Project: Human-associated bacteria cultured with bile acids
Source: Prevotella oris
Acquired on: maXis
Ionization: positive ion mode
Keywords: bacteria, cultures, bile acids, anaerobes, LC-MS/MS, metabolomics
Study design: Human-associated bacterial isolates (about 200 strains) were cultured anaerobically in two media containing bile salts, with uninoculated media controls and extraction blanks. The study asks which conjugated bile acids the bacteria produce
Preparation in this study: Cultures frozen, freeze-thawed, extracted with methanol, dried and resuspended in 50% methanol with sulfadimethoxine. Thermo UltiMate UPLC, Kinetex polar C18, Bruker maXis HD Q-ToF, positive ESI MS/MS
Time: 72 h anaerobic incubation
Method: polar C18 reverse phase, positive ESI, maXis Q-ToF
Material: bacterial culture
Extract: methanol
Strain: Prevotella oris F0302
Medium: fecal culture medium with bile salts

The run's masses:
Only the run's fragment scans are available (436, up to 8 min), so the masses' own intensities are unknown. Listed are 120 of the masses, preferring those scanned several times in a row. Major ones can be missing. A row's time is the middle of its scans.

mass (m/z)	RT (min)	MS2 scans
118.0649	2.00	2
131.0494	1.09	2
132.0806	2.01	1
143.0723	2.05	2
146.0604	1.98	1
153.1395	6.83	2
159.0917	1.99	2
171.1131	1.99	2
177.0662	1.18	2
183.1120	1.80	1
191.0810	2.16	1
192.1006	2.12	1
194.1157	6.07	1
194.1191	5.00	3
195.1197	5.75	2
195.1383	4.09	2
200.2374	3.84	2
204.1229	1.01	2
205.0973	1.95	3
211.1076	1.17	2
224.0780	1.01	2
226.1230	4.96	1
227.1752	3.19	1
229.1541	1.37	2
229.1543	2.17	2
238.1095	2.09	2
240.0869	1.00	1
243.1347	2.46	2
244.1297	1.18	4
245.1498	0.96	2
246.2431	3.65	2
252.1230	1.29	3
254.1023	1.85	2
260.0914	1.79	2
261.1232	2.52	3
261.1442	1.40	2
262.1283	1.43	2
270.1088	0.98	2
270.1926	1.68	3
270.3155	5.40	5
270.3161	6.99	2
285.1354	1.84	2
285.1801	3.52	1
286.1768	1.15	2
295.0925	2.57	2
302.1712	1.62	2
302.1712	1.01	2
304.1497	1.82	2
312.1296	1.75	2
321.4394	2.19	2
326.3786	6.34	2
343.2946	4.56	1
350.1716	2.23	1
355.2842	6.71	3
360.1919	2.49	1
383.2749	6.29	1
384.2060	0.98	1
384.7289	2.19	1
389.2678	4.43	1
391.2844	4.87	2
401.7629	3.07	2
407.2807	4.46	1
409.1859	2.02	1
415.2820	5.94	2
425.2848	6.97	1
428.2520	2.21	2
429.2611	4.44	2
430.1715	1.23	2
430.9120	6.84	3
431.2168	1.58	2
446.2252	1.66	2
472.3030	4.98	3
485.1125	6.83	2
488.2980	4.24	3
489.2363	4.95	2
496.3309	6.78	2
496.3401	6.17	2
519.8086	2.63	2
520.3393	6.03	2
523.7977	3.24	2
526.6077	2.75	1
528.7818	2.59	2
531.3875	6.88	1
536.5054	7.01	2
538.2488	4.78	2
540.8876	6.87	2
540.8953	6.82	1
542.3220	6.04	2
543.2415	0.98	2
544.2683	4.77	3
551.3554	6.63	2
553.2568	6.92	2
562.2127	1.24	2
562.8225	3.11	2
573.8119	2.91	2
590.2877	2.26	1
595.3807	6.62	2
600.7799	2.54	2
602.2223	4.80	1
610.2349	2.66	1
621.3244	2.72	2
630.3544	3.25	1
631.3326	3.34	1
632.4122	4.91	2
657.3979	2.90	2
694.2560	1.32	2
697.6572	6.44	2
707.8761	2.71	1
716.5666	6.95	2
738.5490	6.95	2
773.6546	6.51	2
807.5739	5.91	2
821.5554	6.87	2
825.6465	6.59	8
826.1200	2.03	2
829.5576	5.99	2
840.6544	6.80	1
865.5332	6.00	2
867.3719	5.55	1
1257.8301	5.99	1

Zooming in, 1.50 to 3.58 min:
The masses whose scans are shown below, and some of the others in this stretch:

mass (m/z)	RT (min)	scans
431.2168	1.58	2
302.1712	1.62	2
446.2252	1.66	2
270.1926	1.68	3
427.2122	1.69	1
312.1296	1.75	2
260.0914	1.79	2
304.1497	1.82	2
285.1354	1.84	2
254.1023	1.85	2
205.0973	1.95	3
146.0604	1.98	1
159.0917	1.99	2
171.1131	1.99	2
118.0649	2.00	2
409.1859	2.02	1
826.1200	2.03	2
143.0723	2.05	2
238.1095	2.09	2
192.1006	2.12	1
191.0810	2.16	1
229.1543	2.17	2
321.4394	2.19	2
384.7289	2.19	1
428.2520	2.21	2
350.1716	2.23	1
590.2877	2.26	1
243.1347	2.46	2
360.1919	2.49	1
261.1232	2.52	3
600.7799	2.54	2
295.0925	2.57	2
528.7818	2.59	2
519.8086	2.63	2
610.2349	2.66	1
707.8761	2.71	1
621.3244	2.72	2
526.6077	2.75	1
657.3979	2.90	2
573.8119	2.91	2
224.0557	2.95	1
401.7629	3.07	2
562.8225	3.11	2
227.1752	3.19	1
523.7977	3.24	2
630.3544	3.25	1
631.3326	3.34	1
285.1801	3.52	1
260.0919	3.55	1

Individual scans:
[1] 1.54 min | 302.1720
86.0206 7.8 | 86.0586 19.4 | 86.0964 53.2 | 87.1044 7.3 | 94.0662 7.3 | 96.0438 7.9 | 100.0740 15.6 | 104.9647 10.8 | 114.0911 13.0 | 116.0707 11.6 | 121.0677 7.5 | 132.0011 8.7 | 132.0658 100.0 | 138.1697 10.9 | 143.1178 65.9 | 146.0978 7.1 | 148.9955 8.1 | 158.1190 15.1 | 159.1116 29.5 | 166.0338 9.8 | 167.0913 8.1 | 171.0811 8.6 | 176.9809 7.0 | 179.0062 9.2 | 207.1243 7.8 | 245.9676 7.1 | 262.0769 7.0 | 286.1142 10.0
Ion formula probably C13H24N3O5+. Estimated probability 0.55.
Ranked candidates for C13H23N3O5 [M+H]+: CC(C)CC(NC(=O)CN)C(=O)N1CC(O)CC1C(=O)O: 0.14; other: 0.86
Annotated peaks: 86.0964 C5H12N+; 94.0662 C6H8N+; 96.0438 C5H6NO+; 114.0911 C6H12NO+; 116.0707 C5H10NO2+; 132.0658 C5H10NO3+; 143.1178 C7H15N2O+; 167.0913 C6H15O5+; 171.0811 C12H11O+; 207.1243 C9H19O5+ (loss of C4H5N3)

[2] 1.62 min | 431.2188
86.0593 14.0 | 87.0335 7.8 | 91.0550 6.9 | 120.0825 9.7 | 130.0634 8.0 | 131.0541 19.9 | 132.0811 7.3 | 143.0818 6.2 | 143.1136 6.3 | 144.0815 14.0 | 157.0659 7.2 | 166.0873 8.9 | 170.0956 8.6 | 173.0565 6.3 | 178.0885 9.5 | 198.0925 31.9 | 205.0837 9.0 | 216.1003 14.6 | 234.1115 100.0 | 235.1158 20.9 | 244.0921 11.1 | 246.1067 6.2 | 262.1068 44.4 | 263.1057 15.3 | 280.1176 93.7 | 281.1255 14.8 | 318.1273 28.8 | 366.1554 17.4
Low-mass fragments fit 166.0873 C9H12NO2+, 144.0815 C10H10N+, 143.0818 C6H11N2O2+, 132.0811 C9H10N+, 91.0550 C7H7+, 86.0593 C4H8NO+. No formula scored well. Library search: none.

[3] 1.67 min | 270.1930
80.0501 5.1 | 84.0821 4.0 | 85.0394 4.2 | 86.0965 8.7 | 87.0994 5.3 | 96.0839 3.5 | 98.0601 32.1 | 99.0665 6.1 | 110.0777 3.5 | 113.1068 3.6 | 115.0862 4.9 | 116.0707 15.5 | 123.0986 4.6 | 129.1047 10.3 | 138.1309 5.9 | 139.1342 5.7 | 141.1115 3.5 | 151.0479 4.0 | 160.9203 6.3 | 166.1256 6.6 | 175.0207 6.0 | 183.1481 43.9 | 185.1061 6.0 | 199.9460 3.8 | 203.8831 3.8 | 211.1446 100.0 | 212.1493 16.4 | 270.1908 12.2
Ion C12H24N5O2+, likely [M+H]+ of C12H23N5O2; structure open. Estimated probability 0.91. Likely class: Carboxylic acids and derivatives.
Ranked candidates for C12H23N5O2 [M+H]+: cyclo(L-Leu-Arg), CC(C)CC1NC(=O)C(CCCNC(=N)N)NC1=O: 0.49; CCC(C)C1NC(=O)C(CCCNC(=N)N)NC1=O (in silico): 0.08; other: 0.43
Annotated peaks: 80.0501 C5H6N+; 85.0394 C3H5N2O+; 86.0965 C5H12N+; 98.0601 C5H8NO+; 115.0862 C5H11N2O+; 116.0707 C5H10NO2+; 211.1446 C11H19N2O2+ (loss of CH5N3); 270.1908 C12H24N5O2+ precursor

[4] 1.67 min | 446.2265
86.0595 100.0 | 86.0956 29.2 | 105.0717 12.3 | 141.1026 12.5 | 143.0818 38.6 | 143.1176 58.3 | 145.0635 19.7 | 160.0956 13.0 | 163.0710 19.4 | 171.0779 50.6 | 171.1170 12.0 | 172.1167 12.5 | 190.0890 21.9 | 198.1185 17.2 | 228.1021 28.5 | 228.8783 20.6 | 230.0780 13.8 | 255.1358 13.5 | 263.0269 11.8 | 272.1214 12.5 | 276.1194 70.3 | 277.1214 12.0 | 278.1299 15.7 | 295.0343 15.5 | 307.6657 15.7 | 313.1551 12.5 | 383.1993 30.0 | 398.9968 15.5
Ion C18H32N5O8+, likely [M+H]+ of C18H31N5O8; structure open. This scan alone may not settle the call. Estimated probability 0.72.
Annotated peaks: 86.0595 C4H8NO+; 86.0956 C5H12N+; 141.1026 C7H13N2O+; 143.0818 C6H11N2O2+; 143.1176 C7H15N2O+; 145.0635 C8H7N3+•; 163.0710 C5H11N2O4+; 171.1170 C13H15+; 228.1021 C14H14NO2+; 230.0780 C8H12N3O5+; 255.1358 C12H19N2O4+; 263.0269 C6H7N4O8+; 272.1214 C6H18N5O7+; 276.1194 C10H18N3O6+; 313.1551 C16H19N5O2+•

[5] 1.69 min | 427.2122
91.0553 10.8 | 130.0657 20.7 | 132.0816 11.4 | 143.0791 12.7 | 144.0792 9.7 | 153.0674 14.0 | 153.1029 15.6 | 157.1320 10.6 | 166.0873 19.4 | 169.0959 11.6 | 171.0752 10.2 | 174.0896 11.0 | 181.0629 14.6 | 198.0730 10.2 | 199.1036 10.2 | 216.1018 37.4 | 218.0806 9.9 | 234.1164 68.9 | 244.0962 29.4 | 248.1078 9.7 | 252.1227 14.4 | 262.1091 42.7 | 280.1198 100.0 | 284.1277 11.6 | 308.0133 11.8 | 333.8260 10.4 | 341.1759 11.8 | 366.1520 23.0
Low-mass fragments fit 166.0873 C9H12NO2+, 153.1029 C8H13N2O+, 132.0816 C9H10N+, 130.0657 C9H8N+, 91.0553 C7H7+. Commonly read as 130.0657 (indole methylene), though other structures fit. No formula scored well. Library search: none.

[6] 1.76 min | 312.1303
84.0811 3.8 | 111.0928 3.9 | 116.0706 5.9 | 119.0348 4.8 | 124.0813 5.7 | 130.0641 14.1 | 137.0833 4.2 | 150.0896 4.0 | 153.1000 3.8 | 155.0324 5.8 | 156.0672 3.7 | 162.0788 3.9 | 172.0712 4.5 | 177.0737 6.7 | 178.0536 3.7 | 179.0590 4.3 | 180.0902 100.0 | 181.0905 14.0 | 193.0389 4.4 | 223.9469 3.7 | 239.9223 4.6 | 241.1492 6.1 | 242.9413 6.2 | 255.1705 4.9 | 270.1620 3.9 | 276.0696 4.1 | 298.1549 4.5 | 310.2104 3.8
Ion C12H18N5O5+, likely [M+H]+ of C12H17N5O5; structure open. Estimated probability 0.97. Likely class: Purine nucleosides.
Ranked candidates for C12H17N5O5 [M+H]+: N2,N2-Dimethylguanosine, CN(C)c1nc2c(ncn2C2OC(CO)C(O)C2O)c(=O)[nH]1: 0.36; other: 0.64
Annotated peaks: 116.0706 C5H10NO2+; 137.0833 C6H9N4+; 172.0712 C6H10N3O3+; 180.0902 C9H12N2O2+•

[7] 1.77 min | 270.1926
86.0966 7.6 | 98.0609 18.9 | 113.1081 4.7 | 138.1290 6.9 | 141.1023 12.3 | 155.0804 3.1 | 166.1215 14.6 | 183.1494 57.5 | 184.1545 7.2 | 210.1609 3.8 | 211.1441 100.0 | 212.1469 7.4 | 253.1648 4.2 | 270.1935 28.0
Ion C12H24N5O2+, likely [M+H]+ of C12H23N5O2; structure open. Estimated probability 0.97. Likely class: Carboxylic acids and derivatives.
Ranked candidates for C12H23N5O2 [M+H]+: cyclo(L-Leu-Arg), CC(C)CC1NC(=O)C(CCCNC(=N)N)NC1=O: 0.44; CCC(C)C1NC(=O)C(CCCNC(=N)N)NC1=O (in silico): 0.07; other: 0.49
Annotated peaks: 86.0966 C5H12N+; 98.0609 C5H8NO+; 113.1081 C6H13N2+; 138.1290 C9H16N+; 141.1023 C7H13N2O+; 166.1215 C8H14N4+•; 183.1494 C10H19N2O+ (loss of C2H5N3O); 211.1441 C11H19N2O2+ (loss of CH5N3); 270.1935 C12H24N5O2+ precursor

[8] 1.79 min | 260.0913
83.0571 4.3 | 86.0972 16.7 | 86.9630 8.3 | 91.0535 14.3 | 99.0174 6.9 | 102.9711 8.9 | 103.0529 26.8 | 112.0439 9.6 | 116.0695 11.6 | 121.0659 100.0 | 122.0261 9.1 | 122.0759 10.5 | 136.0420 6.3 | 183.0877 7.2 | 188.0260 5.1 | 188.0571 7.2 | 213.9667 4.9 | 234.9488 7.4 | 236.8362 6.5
Ion formula probably C14H14NO4+. Estimated probability 0.55.
Annotated peaks: 91.0535 C7H7+; 121.0659 C8H9O+

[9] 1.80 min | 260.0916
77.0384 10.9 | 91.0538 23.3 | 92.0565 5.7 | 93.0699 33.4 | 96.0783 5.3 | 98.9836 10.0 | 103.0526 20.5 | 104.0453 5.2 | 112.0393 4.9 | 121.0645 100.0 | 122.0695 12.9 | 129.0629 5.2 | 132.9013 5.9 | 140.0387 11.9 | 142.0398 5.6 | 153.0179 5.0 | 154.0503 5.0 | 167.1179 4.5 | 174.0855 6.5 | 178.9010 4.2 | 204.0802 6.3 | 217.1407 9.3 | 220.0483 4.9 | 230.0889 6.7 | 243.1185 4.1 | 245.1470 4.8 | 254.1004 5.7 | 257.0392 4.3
Ion formula C14H14NO4+; adduct and structure open. Estimated probability 0.96.
Annotated peaks: 77.0384 C6H5+; 91.0538 C7H7+; 93.0699 C7H9+; 112.0393 C5H6NO2+; 121.0645 C8H9O+; 153.0179 C7H5O4+; 154.0503 C7H8NO3+

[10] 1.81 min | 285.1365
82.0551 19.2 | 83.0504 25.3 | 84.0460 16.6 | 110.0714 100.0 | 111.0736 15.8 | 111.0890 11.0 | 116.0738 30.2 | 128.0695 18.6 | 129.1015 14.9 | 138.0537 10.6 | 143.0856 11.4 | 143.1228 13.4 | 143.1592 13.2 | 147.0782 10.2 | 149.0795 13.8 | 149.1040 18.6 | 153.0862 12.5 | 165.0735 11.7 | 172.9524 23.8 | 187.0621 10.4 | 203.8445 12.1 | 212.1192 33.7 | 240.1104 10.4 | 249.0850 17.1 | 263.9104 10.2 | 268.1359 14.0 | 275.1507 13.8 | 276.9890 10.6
Ion formula probably C15H17N4O2+. This scan alone may not settle the call.

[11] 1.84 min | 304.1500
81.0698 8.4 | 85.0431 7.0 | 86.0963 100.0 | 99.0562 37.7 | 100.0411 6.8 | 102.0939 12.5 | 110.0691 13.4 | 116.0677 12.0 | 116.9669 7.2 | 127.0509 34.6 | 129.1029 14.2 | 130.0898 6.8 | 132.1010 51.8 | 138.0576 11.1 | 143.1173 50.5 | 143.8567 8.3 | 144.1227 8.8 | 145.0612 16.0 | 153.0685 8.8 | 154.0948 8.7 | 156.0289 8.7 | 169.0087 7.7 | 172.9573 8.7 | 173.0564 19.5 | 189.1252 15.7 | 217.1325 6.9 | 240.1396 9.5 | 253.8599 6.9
Ion formula probably C12H22N3O6+. Estimated probability 0.79.
Ranked candidates for C12H21N3O6 [M+H]+: Gly-Asp-Leu, CC(C)CC(NC(=O)C(CC(=O)O)NC(=O)CN)C(=O)O: 0.15; Asp-Gly-Leu, CC(C)CC(NC(=O)CNC(=O)C(N)CC(=O)O)C(=O)O: 0.09; Asp-Gly-Ile, CCC(C)C(NC(=O)CNC(=O)C(N)CC(=O)O)C(=O)O: 0.06; Gly-Asp-Ile, CCC(C)C(NC(=O)C(CC(=O)O)NC(=O)CN)C(=O)O: 0.06; Leu-Gly-Asp, CC(C)CC(N)C(=O)NCC(=O)NC(CC(=O)O)C(=O)O: 0.04; other: 0.60
Annotated peaks: 81.0698 C6H9+; 86.0963 C5H12N+; 99.0562 C4H7N2O+; 127.0509 C5H7N2O2+; 129.1029 C6H13N2O+; 143.1173 C7H15N2O+; 145.0612 C5H9N2O3+; 156.0289 C6H6NO4+; 173.0564 C6H9N2O4+

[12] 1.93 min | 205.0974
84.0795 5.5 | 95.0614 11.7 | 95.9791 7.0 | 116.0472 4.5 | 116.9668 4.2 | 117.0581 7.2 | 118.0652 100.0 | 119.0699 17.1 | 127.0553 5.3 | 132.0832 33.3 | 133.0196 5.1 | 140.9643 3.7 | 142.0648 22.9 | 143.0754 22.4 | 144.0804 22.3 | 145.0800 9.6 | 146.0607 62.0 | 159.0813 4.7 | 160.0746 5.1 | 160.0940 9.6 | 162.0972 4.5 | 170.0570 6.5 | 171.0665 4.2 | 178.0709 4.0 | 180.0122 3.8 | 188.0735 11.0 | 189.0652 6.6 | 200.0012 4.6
Tentatively Tryptophan, NC(Cc1c[nH]c2ccccc12)C(=O)O (C11H12N2O2, [M+H]+). Estimated probability 0.69. Likely class: Indoles and derivatives.
Ranked candidates for C11H12N2O2 [M+H]+: Tryptophan, NC(Cc1c[nH]c2ccccc12)C(=O)O: 0.69; other: 0.31
Annotated peaks: 95.0614 C5H7N2+; 118.0652 C8H8N+ (loss of C3H5NO2); 127.0553 C10H7+ (loss of CH6N2O2); 142.0648 C10H8N+ (loss of CH5NO2); 144.0804 C10H10N+ (loss of CH3NO2); 146.0607 C9H8NO+ (loss of C2H5NO); 189.0652 C10H9N2O2+ (loss of CH4)

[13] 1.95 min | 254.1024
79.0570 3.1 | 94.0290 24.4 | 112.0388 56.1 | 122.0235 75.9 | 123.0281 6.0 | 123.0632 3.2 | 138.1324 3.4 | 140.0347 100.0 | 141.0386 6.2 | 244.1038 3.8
Ion C12H16NO5+, likely [M+H]+ of C12H15NO5; structure open. Estimated probability 0.89.
Annotated peaks: 94.0290 C5H4NO+; 112.0388 C5H6NO2+; 122.0235 C6H4NO2+; 140.0347 C6H6NO3+

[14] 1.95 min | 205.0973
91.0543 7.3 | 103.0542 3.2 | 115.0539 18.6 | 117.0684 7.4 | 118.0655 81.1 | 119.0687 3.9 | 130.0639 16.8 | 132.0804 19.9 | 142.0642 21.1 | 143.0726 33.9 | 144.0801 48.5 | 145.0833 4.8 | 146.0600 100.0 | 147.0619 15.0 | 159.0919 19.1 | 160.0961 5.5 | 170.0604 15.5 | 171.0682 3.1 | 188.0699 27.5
C11H12N2O2, seen as [M+H]+. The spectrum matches Tryptophan, NC(Cc1c[nH]c2ccccc12)C(=O)O (MSI level 2). Isomers are not excluded. Belongs to Indoles and derivatives.
Annotated peaks: 91.0543 C7H7+; 115.0539 C9H7+ (loss of C2H6N2O2); 118.0655 C8H8N+ (loss of C3H5NO2); 132.0804 C9H10N+ (loss of C2H3NO2); 143.0726 C10H9N+•; 144.0801 C10H10N+ (loss of CH3NO2); 146.0600 C9H8NO+ (loss of C2H5NO); 159.0919 C10H11N2+ tryptophan immonium; 170.0604 C11H8NO+ (loss of H2O + NH3); 188.0699 C11H10NO2+ (loss of NH3)

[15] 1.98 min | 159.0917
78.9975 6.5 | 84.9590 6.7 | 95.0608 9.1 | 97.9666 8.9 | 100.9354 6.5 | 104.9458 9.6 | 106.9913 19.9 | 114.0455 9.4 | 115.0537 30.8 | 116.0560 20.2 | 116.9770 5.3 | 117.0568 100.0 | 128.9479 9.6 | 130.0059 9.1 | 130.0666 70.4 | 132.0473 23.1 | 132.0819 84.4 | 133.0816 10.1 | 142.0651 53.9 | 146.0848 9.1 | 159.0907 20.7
Ion C10H11N2+, likely [M+H]+ of C10H10N2; structure open. Estimated probability 0.88. Likely class: Indoles and derivatives. This scan alone may not settle the call.
Ranked candidates for C10H10N2 [M+H]+: 1,2,3,4-tetrahydropyrrolo[2,3-b]indole, c1ccc2c3c([nH]c2c1)NCC3: 0.35; 3-(aziridin-2-yl)-1H-indole, c1ccc2c(C3CN3)c[nH]c2c1: 0.13; 2-(1H-indol-3-yl)ethanimine, N=CCc1c[nH]c2ccccc12: 0.07; other: 0.45
Annotated peaks: 95.0608 C5H7N2+ (loss of C5H4); 115.0537 C9H7+ (loss of CH4N2); 117.0568 C8H7N+•; 132.0819 C9H10N+ (loss of HCN); 142.0651 C10H8N+ (loss of NH3); 159.0907 C10H11N2+ precursor

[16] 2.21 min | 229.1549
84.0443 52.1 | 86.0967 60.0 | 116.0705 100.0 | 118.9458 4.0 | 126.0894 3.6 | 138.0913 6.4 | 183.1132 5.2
Ion C11H21N2O3+, likely [M+H]+ of C11H20N2O3; structure open. Estimated probability 0.93. Likely class: Carboxylic acids and derivatives.
Ranked candidates for C11H20N2O3 [M+H]+: H-Ile-Pro-OH, CCC(C)C(N)C(=O)N1CCCC1C(=O)O: 0.19; Leucylproline, CC(C)CC(N)C(=O)N1CCCC1C(=O)O: 0.10; other: 0.71
Annotated peaks: 84.0443 C4H6NO+; 86.0967 C5H12N+; 116.0705 C5H10NO2+; 138.0913 C8H12NO+ (loss of C3H9NO2); 183.1132 C9H15N2O2+ (loss of C2H6O)

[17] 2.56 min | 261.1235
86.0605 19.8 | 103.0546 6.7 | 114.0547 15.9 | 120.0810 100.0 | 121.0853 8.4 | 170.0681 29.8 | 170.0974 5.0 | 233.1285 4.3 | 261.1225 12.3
Tentative: cyclo(Phe-4-Hyp) (C14H16N2O3, [M+H]+), O=C1NC(Cc2ccccc2)C(=O)N2CC(O)CC12, or a close isomer. Belongs to Organic acids and derivatives / Carboxylic acids and derivatives.
Annotated peaks: 103.0546 C8H7+; 114.0547 C5H8NO2+; 120.0810 C8H10N+; 170.0681 C7H10N2O3+•; 233.1285 C13H17N2O2+ (loss of CO); 261.1225 C14H17N2O3+ precursor

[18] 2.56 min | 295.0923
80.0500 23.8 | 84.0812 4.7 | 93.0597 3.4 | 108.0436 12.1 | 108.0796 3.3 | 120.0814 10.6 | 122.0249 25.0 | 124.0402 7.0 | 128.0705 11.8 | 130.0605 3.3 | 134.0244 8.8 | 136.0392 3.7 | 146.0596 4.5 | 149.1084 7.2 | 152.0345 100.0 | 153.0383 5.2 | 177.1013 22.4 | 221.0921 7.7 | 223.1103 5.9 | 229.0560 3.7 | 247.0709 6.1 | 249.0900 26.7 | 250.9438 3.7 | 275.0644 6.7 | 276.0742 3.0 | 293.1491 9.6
Ion C13H15N2O6+, likely [M+H]+ of C13H14N2O6; structure open. Estimated probability 0.88.
Annotated peaks: 80.0500 C5H6N+; 84.0812 C5H10N+; 120.0814 C8H10N+; 124.0402 C6H6NO2+; 128.0705 C6H10NO2+; 134.0244 C7H4NO2+; 146.0596 C9H8NO+; 149.1084 C9H13N2+; 152.0345 C7H6NO3+; 221.0921 C11H13N2O3+ (loss of C2H2O3); 247.0709 C12H11N2O4+ (loss of CH4O2)

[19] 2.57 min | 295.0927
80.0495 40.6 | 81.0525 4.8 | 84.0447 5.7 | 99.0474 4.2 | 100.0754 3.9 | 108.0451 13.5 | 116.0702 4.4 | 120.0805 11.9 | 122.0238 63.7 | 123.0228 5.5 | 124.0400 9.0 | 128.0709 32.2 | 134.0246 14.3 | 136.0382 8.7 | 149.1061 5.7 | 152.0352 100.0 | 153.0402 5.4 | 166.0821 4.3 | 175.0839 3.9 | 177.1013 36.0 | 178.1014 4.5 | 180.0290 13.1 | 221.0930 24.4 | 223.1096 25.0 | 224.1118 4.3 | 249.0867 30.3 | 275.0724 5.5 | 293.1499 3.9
Ion C13H15N2O6+, likely [M+H]+ of C13H14N2O6; structure open. Estimated probability 0.89.
Annotated peaks: 80.0495 C5H6N+; 84.0447 C4H6NO+; 108.0451 C6H6NO+; 116.0702 C5H10NO2+; 120.0805 C8H10N+; 122.0238 C6H4NO2+; 124.0400 C6H6NO2+; 128.0709 C6H10NO2+; 134.0246 C7H4NO2+; 152.0352 C7H6NO3+; 180.0290 C8H6NO4+; 221.0930 C11H13N2O3+ (loss of C2H2O3); 249.0867 C12H13N2O4+ (loss of CH2O2)

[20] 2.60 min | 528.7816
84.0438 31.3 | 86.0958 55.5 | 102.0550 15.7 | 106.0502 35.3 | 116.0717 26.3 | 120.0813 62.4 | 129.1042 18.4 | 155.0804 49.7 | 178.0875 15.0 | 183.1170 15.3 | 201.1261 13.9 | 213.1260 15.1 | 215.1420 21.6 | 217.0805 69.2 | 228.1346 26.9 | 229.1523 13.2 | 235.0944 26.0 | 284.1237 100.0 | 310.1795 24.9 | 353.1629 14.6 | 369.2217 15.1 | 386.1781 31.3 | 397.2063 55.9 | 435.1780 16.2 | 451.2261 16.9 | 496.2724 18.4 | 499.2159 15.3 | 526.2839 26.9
Low-mass fragments fit 120.0813 C8H10N+, 116.0717 C5H10NO2+, 106.0502 C3H8NO3+, 102.0550 C4H8NO2+, 86.0958 C5H12N+, 84.0438 C4H6NO+. Commonly read as 120.0813 (phenylalanine immonium), 86.0958 (leucine or isoleucine immonium), 84.0438 (glutamate or glutamine fragment), though other structures fit. No formula scored well. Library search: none.

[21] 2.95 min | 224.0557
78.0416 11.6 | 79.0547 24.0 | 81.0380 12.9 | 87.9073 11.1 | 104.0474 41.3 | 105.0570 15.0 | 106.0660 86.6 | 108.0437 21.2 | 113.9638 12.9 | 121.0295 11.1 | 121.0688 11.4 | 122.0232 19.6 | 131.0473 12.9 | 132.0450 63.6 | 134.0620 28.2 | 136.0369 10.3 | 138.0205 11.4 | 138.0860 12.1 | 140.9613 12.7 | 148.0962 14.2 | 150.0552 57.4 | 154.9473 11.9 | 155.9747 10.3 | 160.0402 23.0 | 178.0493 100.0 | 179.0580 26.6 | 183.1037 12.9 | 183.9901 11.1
Ion formula C10H10NO5+; adduct and structure open. Estimated probability 0.97.
Ranked candidates for C10H9NO5 [M+H]+: 7,8-dihydro-7,8-dihydroxykynurenic acid, O=C(O)c1cc(O)c2c(n1)C(O)C(O)C=C2: 0.15; Echinosporin, NC(=O)C1=CC2C3C=CC2(O)C(=O)OC3O1: 0.05; 3-(1-carboxyvinyloxy)anthranilic acid, C=C(Oc1cccc(C(=O)O)c1N)C(=O)O: 0.04; other: 0.76
Annotated peaks: 79.0547 C6H7+; 105.0570 C7H7N+•; 106.0660 C7H8N+; 108.0437 C6H6NO+; 121.0295 C7H5O2+; 122.0232 C6H4NO2+; 132.0450 C8H6NO+ (loss of C2H4O4); 150.0552 C8H8NO2+ (loss of C2H2O3); 160.0402 C9H6NO2+ (loss of CH2O2 + H2O); 178.0493 C9H8NO3+ (loss of CH2O2); 179.0580 C9H9NO3+•

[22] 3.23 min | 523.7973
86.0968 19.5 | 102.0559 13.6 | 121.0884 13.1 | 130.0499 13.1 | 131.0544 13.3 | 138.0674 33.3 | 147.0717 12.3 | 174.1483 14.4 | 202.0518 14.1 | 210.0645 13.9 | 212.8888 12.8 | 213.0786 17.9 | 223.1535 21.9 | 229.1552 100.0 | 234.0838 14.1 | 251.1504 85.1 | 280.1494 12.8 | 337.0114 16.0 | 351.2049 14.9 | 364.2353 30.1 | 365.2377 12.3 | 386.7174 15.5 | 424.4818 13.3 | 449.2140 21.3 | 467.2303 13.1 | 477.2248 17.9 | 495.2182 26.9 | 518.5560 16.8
Low-mass fragments fit 130.0499 C5H8NO3+, 102.0559 C4H8NO2+, 86.0968 C5H12N+. Commonly read as 86.0968 (leucine or isoleucine immonium), though other structures fit. No formula scored well. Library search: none.

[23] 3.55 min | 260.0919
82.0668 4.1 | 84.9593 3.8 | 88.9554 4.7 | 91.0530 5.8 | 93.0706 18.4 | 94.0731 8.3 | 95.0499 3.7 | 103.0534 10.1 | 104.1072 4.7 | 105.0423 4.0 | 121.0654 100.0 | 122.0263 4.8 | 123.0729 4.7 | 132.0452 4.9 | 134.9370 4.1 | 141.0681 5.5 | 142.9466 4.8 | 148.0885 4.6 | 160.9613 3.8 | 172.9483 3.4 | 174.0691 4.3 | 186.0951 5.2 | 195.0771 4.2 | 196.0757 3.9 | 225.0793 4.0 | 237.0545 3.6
Ion formula C14H14NO4+; adduct and structure open. Estimated probability 0.93.
Annotated peaks: 93.0706 C7H9+; 121.0654 C8H9O+; 132.0452 C8H6NO+

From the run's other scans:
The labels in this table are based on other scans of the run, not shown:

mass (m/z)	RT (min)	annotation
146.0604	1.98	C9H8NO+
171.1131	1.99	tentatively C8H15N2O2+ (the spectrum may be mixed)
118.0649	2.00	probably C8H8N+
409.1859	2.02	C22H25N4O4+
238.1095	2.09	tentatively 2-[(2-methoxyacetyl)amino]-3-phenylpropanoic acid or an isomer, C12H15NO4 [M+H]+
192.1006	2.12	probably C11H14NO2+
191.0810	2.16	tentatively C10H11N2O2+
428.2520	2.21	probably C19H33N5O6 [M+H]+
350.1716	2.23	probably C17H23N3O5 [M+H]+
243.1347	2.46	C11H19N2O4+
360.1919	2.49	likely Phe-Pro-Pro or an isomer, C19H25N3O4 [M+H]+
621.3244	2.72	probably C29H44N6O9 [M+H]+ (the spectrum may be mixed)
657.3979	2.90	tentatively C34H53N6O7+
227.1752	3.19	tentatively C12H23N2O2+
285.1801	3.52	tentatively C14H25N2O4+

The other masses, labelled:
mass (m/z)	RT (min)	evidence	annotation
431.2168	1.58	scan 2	unknown
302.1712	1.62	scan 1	tentatively C13H24N3O5+
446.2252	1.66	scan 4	probably C18H31N5O8 [M+H]+
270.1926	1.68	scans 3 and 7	probably C12H23N5O2 [M+H]+
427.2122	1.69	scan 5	unknown
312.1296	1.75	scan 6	probably C12H17N5O5 [M+H]+
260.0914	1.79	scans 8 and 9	tentatively C14H14NO4+
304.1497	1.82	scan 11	tentatively C12H22N3O6+
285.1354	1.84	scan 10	tentatively C15H17N4O2+
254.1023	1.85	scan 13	probably C12H15NO5 [M+H]+
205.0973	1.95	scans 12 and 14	putatively Tryptophan, C11H12N2O2 [M+H]+
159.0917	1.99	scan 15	probably C10H10N2 [M+H]+
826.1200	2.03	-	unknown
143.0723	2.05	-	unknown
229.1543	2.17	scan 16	probably C11H20N2O3 [M+H]+
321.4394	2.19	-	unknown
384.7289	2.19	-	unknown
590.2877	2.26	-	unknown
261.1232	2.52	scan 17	tentatively cyclo(Phe-4-Hyp) or an isomer, C14H16N2O3 [M+H]+
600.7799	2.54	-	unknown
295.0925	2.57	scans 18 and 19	probably C13H14N2O6 [M+H]+
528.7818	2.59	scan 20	unknown
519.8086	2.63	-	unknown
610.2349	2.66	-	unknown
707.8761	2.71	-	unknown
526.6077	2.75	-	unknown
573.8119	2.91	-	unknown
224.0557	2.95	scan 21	C10H10NO5+
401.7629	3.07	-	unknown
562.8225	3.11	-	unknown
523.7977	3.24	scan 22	unknown
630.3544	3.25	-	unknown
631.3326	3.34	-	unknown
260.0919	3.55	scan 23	C14H14NO4+